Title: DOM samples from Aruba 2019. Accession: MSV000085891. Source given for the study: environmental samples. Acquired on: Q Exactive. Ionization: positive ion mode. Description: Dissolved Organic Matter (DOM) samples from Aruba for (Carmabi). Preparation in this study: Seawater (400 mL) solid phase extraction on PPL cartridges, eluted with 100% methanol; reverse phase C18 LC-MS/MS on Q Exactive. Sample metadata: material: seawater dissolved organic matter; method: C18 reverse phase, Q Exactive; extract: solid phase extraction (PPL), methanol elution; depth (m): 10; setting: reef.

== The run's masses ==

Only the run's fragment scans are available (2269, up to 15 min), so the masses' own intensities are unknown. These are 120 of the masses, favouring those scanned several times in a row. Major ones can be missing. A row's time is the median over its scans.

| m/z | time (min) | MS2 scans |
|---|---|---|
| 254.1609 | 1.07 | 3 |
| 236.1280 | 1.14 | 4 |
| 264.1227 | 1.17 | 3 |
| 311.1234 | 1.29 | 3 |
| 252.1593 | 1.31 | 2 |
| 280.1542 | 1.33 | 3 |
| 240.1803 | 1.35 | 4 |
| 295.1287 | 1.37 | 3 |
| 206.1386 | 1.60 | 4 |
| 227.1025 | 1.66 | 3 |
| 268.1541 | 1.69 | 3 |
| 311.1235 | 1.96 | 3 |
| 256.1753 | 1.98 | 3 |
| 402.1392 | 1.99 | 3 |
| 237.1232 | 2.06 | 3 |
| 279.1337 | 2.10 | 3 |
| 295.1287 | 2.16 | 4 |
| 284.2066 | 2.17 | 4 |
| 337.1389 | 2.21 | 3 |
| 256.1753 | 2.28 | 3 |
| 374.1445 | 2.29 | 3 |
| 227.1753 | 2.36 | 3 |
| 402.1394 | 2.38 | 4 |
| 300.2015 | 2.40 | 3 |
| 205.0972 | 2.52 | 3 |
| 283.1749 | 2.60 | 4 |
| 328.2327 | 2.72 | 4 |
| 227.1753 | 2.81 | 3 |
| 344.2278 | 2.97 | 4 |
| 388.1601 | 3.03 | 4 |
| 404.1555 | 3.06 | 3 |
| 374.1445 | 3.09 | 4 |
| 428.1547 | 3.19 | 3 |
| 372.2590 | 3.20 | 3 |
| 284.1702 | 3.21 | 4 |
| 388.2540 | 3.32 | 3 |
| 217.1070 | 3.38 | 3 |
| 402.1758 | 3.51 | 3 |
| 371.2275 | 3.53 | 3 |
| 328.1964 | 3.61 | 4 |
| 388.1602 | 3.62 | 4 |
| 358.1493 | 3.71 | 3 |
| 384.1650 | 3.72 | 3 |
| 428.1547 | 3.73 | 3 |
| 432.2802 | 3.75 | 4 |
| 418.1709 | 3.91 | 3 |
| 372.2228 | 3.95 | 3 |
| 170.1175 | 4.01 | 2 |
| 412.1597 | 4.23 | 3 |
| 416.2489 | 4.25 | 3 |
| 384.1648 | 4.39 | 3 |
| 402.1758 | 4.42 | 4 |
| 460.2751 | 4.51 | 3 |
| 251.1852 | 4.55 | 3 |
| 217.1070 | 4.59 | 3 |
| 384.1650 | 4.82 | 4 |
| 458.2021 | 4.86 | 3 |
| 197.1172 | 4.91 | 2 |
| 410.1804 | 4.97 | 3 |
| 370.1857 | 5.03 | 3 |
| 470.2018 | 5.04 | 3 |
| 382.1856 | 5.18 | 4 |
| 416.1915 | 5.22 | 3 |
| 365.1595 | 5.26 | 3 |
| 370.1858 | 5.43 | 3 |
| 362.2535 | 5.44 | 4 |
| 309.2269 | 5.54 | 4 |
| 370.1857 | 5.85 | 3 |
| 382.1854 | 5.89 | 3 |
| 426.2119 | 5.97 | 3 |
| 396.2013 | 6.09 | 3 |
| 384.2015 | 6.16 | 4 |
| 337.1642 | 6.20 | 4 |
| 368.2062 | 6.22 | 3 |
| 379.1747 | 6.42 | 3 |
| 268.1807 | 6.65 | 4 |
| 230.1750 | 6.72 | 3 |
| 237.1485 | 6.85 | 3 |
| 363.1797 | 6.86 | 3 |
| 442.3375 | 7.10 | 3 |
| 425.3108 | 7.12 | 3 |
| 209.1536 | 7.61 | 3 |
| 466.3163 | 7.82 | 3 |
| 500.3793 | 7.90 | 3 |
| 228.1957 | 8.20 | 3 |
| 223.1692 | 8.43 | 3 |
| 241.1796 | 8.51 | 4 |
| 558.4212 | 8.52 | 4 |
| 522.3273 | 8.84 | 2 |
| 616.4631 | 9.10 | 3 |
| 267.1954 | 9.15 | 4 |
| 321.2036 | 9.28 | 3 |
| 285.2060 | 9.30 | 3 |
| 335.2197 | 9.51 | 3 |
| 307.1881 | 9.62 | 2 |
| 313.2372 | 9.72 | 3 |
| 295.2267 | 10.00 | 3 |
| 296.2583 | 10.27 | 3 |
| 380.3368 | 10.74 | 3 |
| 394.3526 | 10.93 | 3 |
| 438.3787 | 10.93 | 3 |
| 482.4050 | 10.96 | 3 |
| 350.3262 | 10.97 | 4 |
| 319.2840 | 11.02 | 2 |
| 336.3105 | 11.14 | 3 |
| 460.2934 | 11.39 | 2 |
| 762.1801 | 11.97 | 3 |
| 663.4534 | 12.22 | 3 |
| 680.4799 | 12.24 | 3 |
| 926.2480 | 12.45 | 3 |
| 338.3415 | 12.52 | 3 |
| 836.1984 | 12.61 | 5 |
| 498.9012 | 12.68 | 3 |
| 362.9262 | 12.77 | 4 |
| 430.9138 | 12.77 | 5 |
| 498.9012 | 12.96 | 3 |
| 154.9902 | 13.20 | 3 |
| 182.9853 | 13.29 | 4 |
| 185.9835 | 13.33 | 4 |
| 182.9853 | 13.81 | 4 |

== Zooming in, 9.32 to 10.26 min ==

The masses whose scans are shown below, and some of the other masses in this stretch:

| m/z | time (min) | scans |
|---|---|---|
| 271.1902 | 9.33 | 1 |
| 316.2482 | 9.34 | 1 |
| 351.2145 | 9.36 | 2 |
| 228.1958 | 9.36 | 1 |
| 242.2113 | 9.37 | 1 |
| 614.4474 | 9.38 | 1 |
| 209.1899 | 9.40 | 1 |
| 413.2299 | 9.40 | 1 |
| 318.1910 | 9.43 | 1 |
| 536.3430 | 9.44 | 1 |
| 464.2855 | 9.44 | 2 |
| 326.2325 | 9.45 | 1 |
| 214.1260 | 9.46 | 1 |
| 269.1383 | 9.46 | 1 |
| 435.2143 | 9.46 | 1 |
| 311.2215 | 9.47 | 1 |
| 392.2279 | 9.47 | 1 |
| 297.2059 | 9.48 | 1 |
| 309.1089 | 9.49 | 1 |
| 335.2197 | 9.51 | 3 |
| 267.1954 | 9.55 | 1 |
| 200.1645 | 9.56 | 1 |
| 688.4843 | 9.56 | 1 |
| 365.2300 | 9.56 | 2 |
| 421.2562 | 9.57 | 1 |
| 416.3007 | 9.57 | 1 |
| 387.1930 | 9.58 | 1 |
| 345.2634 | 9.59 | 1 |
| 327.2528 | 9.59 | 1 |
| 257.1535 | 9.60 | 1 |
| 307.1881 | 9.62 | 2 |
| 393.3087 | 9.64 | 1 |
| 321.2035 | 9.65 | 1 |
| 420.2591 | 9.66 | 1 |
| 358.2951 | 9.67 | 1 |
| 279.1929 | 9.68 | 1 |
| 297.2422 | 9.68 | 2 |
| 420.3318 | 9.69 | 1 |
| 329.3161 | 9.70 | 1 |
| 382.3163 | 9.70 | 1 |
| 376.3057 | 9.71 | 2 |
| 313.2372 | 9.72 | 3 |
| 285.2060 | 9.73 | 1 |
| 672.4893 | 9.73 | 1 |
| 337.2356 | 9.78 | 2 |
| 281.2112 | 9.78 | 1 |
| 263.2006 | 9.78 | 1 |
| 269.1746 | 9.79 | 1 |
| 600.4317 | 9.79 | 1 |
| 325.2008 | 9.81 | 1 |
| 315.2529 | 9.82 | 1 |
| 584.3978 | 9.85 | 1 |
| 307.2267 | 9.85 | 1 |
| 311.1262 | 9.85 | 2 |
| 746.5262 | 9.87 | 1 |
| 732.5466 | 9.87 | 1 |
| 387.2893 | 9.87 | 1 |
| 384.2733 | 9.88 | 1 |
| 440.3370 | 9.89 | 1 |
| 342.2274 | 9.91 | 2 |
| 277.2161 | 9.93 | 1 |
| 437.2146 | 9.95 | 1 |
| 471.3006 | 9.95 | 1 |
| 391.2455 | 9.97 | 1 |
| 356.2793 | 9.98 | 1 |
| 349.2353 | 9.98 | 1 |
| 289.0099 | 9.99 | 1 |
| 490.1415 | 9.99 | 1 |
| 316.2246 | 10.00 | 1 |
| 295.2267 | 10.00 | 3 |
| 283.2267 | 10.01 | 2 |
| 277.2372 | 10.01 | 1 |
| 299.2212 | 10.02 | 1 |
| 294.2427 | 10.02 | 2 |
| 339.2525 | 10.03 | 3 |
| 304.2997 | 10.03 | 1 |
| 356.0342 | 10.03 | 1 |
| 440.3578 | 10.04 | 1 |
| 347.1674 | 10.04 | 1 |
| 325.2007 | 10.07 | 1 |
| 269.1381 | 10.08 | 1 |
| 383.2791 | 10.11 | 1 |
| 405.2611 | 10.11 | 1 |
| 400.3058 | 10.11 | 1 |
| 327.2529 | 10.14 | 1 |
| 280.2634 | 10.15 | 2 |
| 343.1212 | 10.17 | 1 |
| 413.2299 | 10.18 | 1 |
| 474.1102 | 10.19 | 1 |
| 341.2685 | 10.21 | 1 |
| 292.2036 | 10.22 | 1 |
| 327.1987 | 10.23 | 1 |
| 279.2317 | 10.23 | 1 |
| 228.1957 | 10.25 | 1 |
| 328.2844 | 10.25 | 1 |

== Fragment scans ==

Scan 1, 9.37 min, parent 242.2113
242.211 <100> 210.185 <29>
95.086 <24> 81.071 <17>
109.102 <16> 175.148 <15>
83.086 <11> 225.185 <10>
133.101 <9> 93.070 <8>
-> The ion is C14H28NO2+. Estimated probability 1.00.

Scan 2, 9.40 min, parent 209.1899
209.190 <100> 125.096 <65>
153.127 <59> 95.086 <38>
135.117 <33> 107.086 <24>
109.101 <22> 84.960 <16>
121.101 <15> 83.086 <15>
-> The ion is C14H25O+. Estimated probability 1.00.

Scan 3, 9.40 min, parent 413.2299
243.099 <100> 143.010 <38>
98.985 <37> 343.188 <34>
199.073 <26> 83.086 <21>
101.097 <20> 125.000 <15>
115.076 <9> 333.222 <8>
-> C18H38O8P+; most likely C18H37O8P as [M+H]+. No structure assigned. Estimated probability 0.93. Class: Organic phosphoric acids and derivatives.

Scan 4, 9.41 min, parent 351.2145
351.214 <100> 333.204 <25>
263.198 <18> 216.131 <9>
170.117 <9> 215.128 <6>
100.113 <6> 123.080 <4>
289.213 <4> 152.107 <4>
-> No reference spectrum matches. No confident formula. Mass differences fit H2O to 333.204. Fragments with one fitting formula: 170.117 C9H16NO2+, 152.107 C9H14NO+, 123.080 C8H11O+, 100.113 C6H14N+.

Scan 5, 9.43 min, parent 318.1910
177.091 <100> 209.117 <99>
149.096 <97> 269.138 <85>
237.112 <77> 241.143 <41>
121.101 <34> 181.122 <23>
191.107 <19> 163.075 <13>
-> C15H28NO6+; most likely C15H24O6 as [M+NH4]+. No structure assigned. Estimated probability 1.00.

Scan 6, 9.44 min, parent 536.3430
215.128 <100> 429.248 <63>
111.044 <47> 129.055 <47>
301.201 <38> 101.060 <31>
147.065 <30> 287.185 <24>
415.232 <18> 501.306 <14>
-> C26H50NO10+; most likely C26H46O10 as [M+NH4]+. No structure assigned. Estimated probability 0.96.

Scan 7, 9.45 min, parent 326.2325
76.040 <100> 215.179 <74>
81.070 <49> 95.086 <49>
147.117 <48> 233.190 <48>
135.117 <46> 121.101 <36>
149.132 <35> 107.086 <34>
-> A weak lead: FA 16:2;O amide of glycine, C18H31NO4, [M+H]+. Estimated probability 0.70.

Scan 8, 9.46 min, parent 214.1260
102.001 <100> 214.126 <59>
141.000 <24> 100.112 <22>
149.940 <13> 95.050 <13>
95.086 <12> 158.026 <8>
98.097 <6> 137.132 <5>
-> Likely Octhilinone, CCCCCCCCn1sccc1=O (C11H19NOS, [M+H]+). Estimated probability 0.85.
Chance of each structure for C11H19NOS [M+H]+: Octhilinone, CCCCCCCCn1sccc1=O: 85% | not listed: 15%

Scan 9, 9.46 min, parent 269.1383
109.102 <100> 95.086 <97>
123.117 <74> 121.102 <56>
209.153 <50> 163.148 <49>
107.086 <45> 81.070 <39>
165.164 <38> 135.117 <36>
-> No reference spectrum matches. Tentative formulas, best first: C14H21O5+, score 0.73. Mass differences fit C6H10O5 to 107.086. Fragments with one fitting formula: 163.148 C12H19+, 123.117 C9H15+, 121.102 C9H13+, 109.102 C8H13+, 95.086 C7H11+.

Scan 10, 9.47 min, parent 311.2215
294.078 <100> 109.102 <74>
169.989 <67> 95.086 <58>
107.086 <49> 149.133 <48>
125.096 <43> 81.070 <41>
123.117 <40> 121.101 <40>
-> The ion is C18H31O4+. Estimated probability 1.00.

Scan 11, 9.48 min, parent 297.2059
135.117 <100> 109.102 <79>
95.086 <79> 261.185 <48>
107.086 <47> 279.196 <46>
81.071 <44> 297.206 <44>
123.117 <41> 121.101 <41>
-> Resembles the [M+H-H2O]+ spectrum of FA 17:2;O (m/z 265.2162); the precursor differs by +O2. That gives C17H29O4+. Treat the relationship as a lead only.

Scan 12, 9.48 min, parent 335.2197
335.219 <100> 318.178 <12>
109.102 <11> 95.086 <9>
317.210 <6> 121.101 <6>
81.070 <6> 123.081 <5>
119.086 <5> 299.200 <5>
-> C18H32NaO4+; most likely C18H32O4 as [M+Na]+. No structure assigned. A better scan would help confirm this. Estimated probability 0.78.

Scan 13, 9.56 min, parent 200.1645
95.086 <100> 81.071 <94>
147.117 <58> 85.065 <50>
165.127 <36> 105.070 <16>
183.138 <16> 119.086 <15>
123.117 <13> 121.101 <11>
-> The ion is C11H22NO2+. Estimated probability 0.96.

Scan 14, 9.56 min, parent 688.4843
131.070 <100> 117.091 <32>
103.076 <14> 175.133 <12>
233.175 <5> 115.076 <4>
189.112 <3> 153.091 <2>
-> C33H70NO13+; most likely C33H66O13 as [M+NH4]+. No structure assigned. Estimated probability 0.98.
Chance of each structure for C33H66O13 [M+NH4]+: CC(O)COC(C)COC(C)COC(C)COC(C)COC(C)COC(C)COC(C)COC(C)COC(C)COC(C)C(=O)O (in silico): 12% | CC(O)COC(C)COC(C)COC(C)COC(C)COC(C)COC(C)COC(C)COC(C)COC(C)COCCC(=O)O: 6% | not listed: 82%

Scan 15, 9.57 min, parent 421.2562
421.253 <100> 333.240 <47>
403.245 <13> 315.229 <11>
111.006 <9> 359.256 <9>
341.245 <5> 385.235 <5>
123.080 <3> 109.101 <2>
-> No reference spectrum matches. Tentative formulas, best first: C22H38NaO6+, score 0.33. Mass differences fit 2 H2O to 385.235. Fragments with one fitting formula: 109.101 C8H13+.

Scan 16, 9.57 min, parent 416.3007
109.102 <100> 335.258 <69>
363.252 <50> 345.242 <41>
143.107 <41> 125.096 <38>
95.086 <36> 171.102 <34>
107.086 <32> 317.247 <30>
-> C22H42NO6+; most likely C22H38O6 as [M+NH4]+. No structure assigned. Estimated probability 0.89.

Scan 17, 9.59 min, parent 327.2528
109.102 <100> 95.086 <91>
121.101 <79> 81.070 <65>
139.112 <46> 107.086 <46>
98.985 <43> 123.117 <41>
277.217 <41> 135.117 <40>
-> The ion is C19H35O4+. Estimated probability 1.00.

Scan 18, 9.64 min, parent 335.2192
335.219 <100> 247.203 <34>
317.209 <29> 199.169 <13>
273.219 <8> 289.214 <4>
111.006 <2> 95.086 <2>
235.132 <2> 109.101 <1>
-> C18H32NaO4+; most likely C18H32O4 as [M+Na]+. No structure assigned. Estimated probability 0.95.

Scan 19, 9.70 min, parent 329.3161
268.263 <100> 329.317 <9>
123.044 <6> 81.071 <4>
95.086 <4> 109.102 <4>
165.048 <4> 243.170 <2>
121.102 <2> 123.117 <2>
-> Tentatively N,N-dimethyl-3-(tetradecanoylamino)propan-1-amine oxide, CCCCCCCCCCCCCC(=O)NCCC[N+](C)(C)[O-] or a related isomer (C19H40N2O2, [M+H]+). Estimated probability 0.69. Class: Fatty Acyls.

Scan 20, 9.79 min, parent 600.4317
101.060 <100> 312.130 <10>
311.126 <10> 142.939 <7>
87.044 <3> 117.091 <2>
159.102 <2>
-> Best ion formula, uncertain: C29H62NO11+. Estimated probability 0.68.
Chance of each structure for C29H58O11 [M+NH4]+: CC(=O)OCC(C)OCC(C)OCC(C)OCC(C)OCC(C)OCC(C)OCC(C)OCC(C)OCC(C)O (in silico): 9% | CCC(=O)OCCOCC(C)OCC(C)OCC(C)OCC(C)OCC(C)OCC(C)OCC(C)OCC(C)O (in silico): 4% | not listed: 87%

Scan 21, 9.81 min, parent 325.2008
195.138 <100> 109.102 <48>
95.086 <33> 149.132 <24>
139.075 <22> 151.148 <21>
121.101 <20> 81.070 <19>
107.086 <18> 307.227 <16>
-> The ion is C18H29O5+. Estimated probability 0.99.

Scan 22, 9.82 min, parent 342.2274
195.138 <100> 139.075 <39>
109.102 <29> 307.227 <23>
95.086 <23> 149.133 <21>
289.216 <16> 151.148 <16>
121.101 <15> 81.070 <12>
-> The ion is C18H32NO5+. Estimated probability 0.95.

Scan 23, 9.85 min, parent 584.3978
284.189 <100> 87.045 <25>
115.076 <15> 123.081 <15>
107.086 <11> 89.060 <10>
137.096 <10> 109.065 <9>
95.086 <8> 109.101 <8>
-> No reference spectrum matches. No confident formula. Fragments with one fitting formula: 123.081 C8H11O+, 115.076 C6H11O2+, 107.086 C8H11+, 89.060 C4H9O2+, 87.045 C4H7O2+.

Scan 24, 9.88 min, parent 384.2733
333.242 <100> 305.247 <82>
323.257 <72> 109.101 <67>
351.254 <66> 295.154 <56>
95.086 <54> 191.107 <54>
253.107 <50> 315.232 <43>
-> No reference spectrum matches. No confident formula. Fragments with one fitting formula: 109.101 C8H13+, 95.086 C7H11+.

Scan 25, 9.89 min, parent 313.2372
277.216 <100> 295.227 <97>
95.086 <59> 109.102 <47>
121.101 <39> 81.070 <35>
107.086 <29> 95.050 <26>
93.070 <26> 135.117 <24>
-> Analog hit: FA 18:2;O3 | [M+H-H2O]+ | delta +2.0157 | +H2. That gives C18H33O4+. Reads as two more hydrogens (a reduced form). The link is tentative.

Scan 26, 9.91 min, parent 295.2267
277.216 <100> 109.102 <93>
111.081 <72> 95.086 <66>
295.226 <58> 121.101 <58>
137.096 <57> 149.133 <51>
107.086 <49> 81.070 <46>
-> The ion is C18H31O3+. Estimated probability 1.00.

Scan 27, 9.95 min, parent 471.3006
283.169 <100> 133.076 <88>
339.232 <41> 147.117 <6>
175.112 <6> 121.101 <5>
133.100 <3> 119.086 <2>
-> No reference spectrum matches. Tentative formulas, best first: C31H39N2O2+, score 0.85. If right, neutral C31H38N2O2, [M+H]+. Fragments with one fitting formula: 147.117 C11H15+, 133.076 C8H9N2+.

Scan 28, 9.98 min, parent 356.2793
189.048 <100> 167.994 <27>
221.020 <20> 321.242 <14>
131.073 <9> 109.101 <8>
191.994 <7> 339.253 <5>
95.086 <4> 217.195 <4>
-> Best ion formula, uncertain: C20H38NO4+. Some main peaks are unassigned, so the spectrum may be mixed.

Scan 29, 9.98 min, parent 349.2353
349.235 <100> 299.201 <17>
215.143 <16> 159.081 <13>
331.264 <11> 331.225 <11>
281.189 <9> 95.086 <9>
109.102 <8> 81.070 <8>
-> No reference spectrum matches. No confident formula. Mass differences fit H2O to 331.225. Fragments with one fitting formula: 109.102 C8H13+, 95.086 C7H11+, 81.070 C6H9+.

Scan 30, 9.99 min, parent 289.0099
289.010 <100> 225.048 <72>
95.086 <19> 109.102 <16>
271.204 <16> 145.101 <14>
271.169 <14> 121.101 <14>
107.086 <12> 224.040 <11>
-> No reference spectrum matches. No confident formula.

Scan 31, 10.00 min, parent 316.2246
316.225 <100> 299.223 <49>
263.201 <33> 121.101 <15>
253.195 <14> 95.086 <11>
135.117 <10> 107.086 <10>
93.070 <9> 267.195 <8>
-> A weak lead: FA 18:3;O amide, C18H31NO2, [M+Na]+. Another ion of the same compound would help confirm this. Estimated probability 0.68.

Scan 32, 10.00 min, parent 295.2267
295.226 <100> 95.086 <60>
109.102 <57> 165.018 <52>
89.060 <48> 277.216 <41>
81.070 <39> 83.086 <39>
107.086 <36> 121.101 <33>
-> The ion is C18H31O3+. Estimated probability 1.00.

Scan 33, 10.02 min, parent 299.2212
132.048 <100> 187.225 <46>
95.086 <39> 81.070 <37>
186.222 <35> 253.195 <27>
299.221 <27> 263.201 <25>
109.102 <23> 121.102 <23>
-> Best ion formula, uncertain: C17H31O4+. Estimated probability 0.79.

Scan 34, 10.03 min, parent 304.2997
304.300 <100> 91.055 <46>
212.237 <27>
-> [M]+ of C21H38N: Benzododecinium, CCCCCCCCCCCC[N+](C)(C)Cc1ccccc1, or an isomer much like it. Estimated probability 0.97. Class: Benzene and substituted derivatives.

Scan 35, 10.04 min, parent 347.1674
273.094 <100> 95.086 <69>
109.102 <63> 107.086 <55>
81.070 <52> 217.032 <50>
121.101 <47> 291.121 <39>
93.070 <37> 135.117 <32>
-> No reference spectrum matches. Tentative formulas, best first: C20H27O3S+, score 0.36; C14H28NaO8+, score 0.14. Fragments with one fitting formula: 121.101 C9H13+, 109.102 C8H13+, 107.086 C8H11+, 95.086 C7H11+, 81.070 C6H9+.

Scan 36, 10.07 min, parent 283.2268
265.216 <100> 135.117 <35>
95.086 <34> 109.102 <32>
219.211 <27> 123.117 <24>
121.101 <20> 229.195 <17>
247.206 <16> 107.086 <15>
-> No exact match. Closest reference: FA 18:2;O ([M+H]+ 297.2424), shifted by -14.0157 (-CH2). Ion C17H31O3+, neutral C17H30O3. Probably one CH2 fewer (demethylated form or lower homolog); the site is not known. Treat the relationship as a lead only.

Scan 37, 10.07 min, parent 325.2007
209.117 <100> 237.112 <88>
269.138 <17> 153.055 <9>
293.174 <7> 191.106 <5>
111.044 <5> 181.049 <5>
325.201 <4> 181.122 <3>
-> C18H29O5+; most likely C18H28O5 as [M+H]+. No structure assigned. Estimated probability 0.84.

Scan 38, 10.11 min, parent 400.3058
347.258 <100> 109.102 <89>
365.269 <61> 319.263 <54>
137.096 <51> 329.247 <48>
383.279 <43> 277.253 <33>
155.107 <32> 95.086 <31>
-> The ion is C22H42NO5+. Estimated probability 1.00.

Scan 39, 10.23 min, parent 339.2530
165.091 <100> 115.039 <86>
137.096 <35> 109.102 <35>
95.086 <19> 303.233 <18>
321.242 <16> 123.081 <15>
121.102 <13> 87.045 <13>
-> C20H35O4+; most likely C20H34O4 as [M+H]+. No structure assigned. Estimated probability 0.84.

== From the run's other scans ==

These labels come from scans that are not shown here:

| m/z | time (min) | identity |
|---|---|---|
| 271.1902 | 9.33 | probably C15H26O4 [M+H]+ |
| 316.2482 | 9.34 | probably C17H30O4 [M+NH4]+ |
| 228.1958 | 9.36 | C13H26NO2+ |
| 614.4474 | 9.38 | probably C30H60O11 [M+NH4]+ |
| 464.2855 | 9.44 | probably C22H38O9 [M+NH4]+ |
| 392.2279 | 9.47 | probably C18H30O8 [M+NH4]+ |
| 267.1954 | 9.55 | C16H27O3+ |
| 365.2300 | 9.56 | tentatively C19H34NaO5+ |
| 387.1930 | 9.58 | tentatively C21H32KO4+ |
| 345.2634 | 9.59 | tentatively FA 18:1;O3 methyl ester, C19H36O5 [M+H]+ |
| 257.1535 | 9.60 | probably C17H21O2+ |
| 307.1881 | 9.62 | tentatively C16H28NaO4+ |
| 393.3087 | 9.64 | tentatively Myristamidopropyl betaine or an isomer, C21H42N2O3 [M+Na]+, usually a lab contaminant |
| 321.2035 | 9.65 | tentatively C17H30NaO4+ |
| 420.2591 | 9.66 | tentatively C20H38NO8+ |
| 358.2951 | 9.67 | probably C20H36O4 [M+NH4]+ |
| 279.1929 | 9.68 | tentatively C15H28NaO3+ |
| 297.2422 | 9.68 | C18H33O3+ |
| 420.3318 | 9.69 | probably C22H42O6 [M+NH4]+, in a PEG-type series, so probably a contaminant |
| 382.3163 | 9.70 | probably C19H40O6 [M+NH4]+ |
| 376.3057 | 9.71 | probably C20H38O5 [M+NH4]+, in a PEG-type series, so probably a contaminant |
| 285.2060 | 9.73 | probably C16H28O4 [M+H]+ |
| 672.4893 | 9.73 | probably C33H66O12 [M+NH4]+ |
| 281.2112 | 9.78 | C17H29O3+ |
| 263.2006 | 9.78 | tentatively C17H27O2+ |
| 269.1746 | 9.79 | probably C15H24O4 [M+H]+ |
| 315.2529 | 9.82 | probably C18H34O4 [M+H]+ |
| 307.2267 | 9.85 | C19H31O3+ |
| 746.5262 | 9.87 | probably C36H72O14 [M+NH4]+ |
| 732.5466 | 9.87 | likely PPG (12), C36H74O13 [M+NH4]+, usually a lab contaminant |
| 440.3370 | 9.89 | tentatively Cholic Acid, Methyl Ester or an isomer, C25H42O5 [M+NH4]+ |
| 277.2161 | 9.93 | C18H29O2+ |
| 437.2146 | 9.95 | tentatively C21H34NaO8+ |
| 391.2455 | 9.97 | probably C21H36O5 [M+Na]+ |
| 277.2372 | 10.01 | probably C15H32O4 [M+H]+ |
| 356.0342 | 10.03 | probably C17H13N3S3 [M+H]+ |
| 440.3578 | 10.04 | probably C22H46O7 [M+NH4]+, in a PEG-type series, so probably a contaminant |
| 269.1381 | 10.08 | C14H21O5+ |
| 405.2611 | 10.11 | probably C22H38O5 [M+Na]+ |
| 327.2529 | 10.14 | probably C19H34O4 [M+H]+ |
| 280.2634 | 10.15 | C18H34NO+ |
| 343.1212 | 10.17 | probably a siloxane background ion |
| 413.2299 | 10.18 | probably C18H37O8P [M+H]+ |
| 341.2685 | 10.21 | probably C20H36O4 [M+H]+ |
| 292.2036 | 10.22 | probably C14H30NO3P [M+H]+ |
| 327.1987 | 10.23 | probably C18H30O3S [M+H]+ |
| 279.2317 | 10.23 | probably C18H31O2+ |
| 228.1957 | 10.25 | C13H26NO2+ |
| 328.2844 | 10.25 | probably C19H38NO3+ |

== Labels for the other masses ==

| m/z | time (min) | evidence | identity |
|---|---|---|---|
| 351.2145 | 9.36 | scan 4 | unassigned |
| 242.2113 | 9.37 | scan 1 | C14H28NO2+ |
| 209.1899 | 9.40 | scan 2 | C14H25O+ |
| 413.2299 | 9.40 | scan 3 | probably C18H37O8P [M+H]+ |
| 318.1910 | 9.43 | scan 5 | probably C15H24O6 [M+NH4]+ |
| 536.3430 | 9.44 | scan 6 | probably C26H46O10 [M+NH4]+ |
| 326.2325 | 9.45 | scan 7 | tentatively FA 16:2;O amide of glycine, C18H31NO4 [M+H]+ |
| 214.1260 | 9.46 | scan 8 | likely Octhilinone, C11H19NOS [M+H]+, usually a lab contaminant |
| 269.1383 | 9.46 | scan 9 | unassigned |
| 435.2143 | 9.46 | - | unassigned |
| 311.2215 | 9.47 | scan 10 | C18H31O4+ |
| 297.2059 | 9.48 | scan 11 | C17H29O4+ |
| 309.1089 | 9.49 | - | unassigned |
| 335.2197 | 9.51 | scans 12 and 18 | probably C18H32O4 [M+Na]+ |
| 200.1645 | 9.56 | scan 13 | C11H22NO2+ |
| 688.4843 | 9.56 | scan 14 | probably C33H66O13 [M+NH4]+ |
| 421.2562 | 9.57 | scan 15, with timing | probably [M+Na]+ of the molecule that gives 416.3007 (C22H38O6) |
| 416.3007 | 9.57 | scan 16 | probably C22H38O6 [M+NH4]+ |
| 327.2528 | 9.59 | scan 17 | C19H35O4+ |
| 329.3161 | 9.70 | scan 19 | tentatively N,N-dimethyl-3-(tetradecanoylamino)propan-1-amine oxide or an isomer, C19H40N2O2 [M+H]+, usually a lab contaminant |
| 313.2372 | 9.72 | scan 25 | C18H33O4+ |
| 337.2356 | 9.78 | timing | probably [M+Na]+ of the molecule that gives 315.2529 (C18H34O4) |
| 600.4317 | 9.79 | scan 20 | tentatively C29H62NO11+ |
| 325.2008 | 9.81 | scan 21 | C18H29O5+ |
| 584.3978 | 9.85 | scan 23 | unassigned |
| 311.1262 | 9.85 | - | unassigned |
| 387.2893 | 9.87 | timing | probably [M+H-2H2O]+ of the molecule that gives 440.3370 (tentatively Cholic Acid, Methyl Ester or an isomer) |
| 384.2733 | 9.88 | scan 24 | unassigned |
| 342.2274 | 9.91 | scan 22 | C18H32NO5+ |
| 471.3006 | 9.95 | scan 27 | unassigned |
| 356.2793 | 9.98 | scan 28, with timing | probably [M+NH4]+ of the molecule that gives 339.2525 (C20H34O4) |
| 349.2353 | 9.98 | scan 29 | unassigned |
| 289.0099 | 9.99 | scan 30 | unassigned |
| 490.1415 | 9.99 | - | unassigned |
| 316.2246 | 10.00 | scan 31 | tentatively FA 18:3;O amide, C18H31NO2 [M+Na]+ |
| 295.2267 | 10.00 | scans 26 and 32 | C18H31O3+ |
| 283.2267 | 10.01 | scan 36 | probably C17H30O3 [M+H]+ |
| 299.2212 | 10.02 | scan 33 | tentatively C17H31O4+ |
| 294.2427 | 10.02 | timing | probably [M+H]+ of the molecule that gives 316.2246 (tentatively FA 18:3;O amide) |
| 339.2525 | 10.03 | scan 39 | probably C20H34O4 [M+H]+ |
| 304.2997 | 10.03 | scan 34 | Benzododecinium or an isomer, C21H38N [M]+, usually a lab contaminant |
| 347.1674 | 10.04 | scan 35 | unassigned |
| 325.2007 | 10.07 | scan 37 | probably C18H28O5 [M+H]+ |
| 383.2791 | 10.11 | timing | probably [M+H]+ of the molecule that gives 405.2611 (C22H38O5) |
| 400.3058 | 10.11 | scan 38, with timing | probably [M+NH4]+ of the molecule that gives 405.2611 (C22H38O5) |
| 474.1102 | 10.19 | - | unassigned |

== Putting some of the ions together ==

- At 9.57 min, 2 masses probably come from one molecule, C22H38O6: 416.3007 [M+NH4]+ and 421.2562 [M+Na]+.
- At 9.82 min, 2 masses probably come from one molecule, C18H34O4: 315.2529 [M+H]+ and 337.2356 [M+Na]+.
- At 9.89 min, 2 masses probably come from one molecule, tentatively Cholic Acid, Methyl Ester or an isomer (C25H42O5): 440.3370 [M+NH4]+ and 387.2893 [M+H-2H2O]+.
- At 10.00 min, 2 masses probably come from one molecule, tentatively FA 18:3;O amide (C18H31NO2): 316.2246 [M+Na]+ and 294.2427 [M+H]+.
- At 10.03 min, 2 masses probably come from one molecule, C20H34O4: 339.2525 [M+H]+ and 356.2793 [M+NH4]+.
- At 10.11 min, 3 masses probably come from one molecule, C22H38O5: 405.2611 [M+Na]+, 383.2791 [M+H]+ and 400.3058 [M+NH4]+.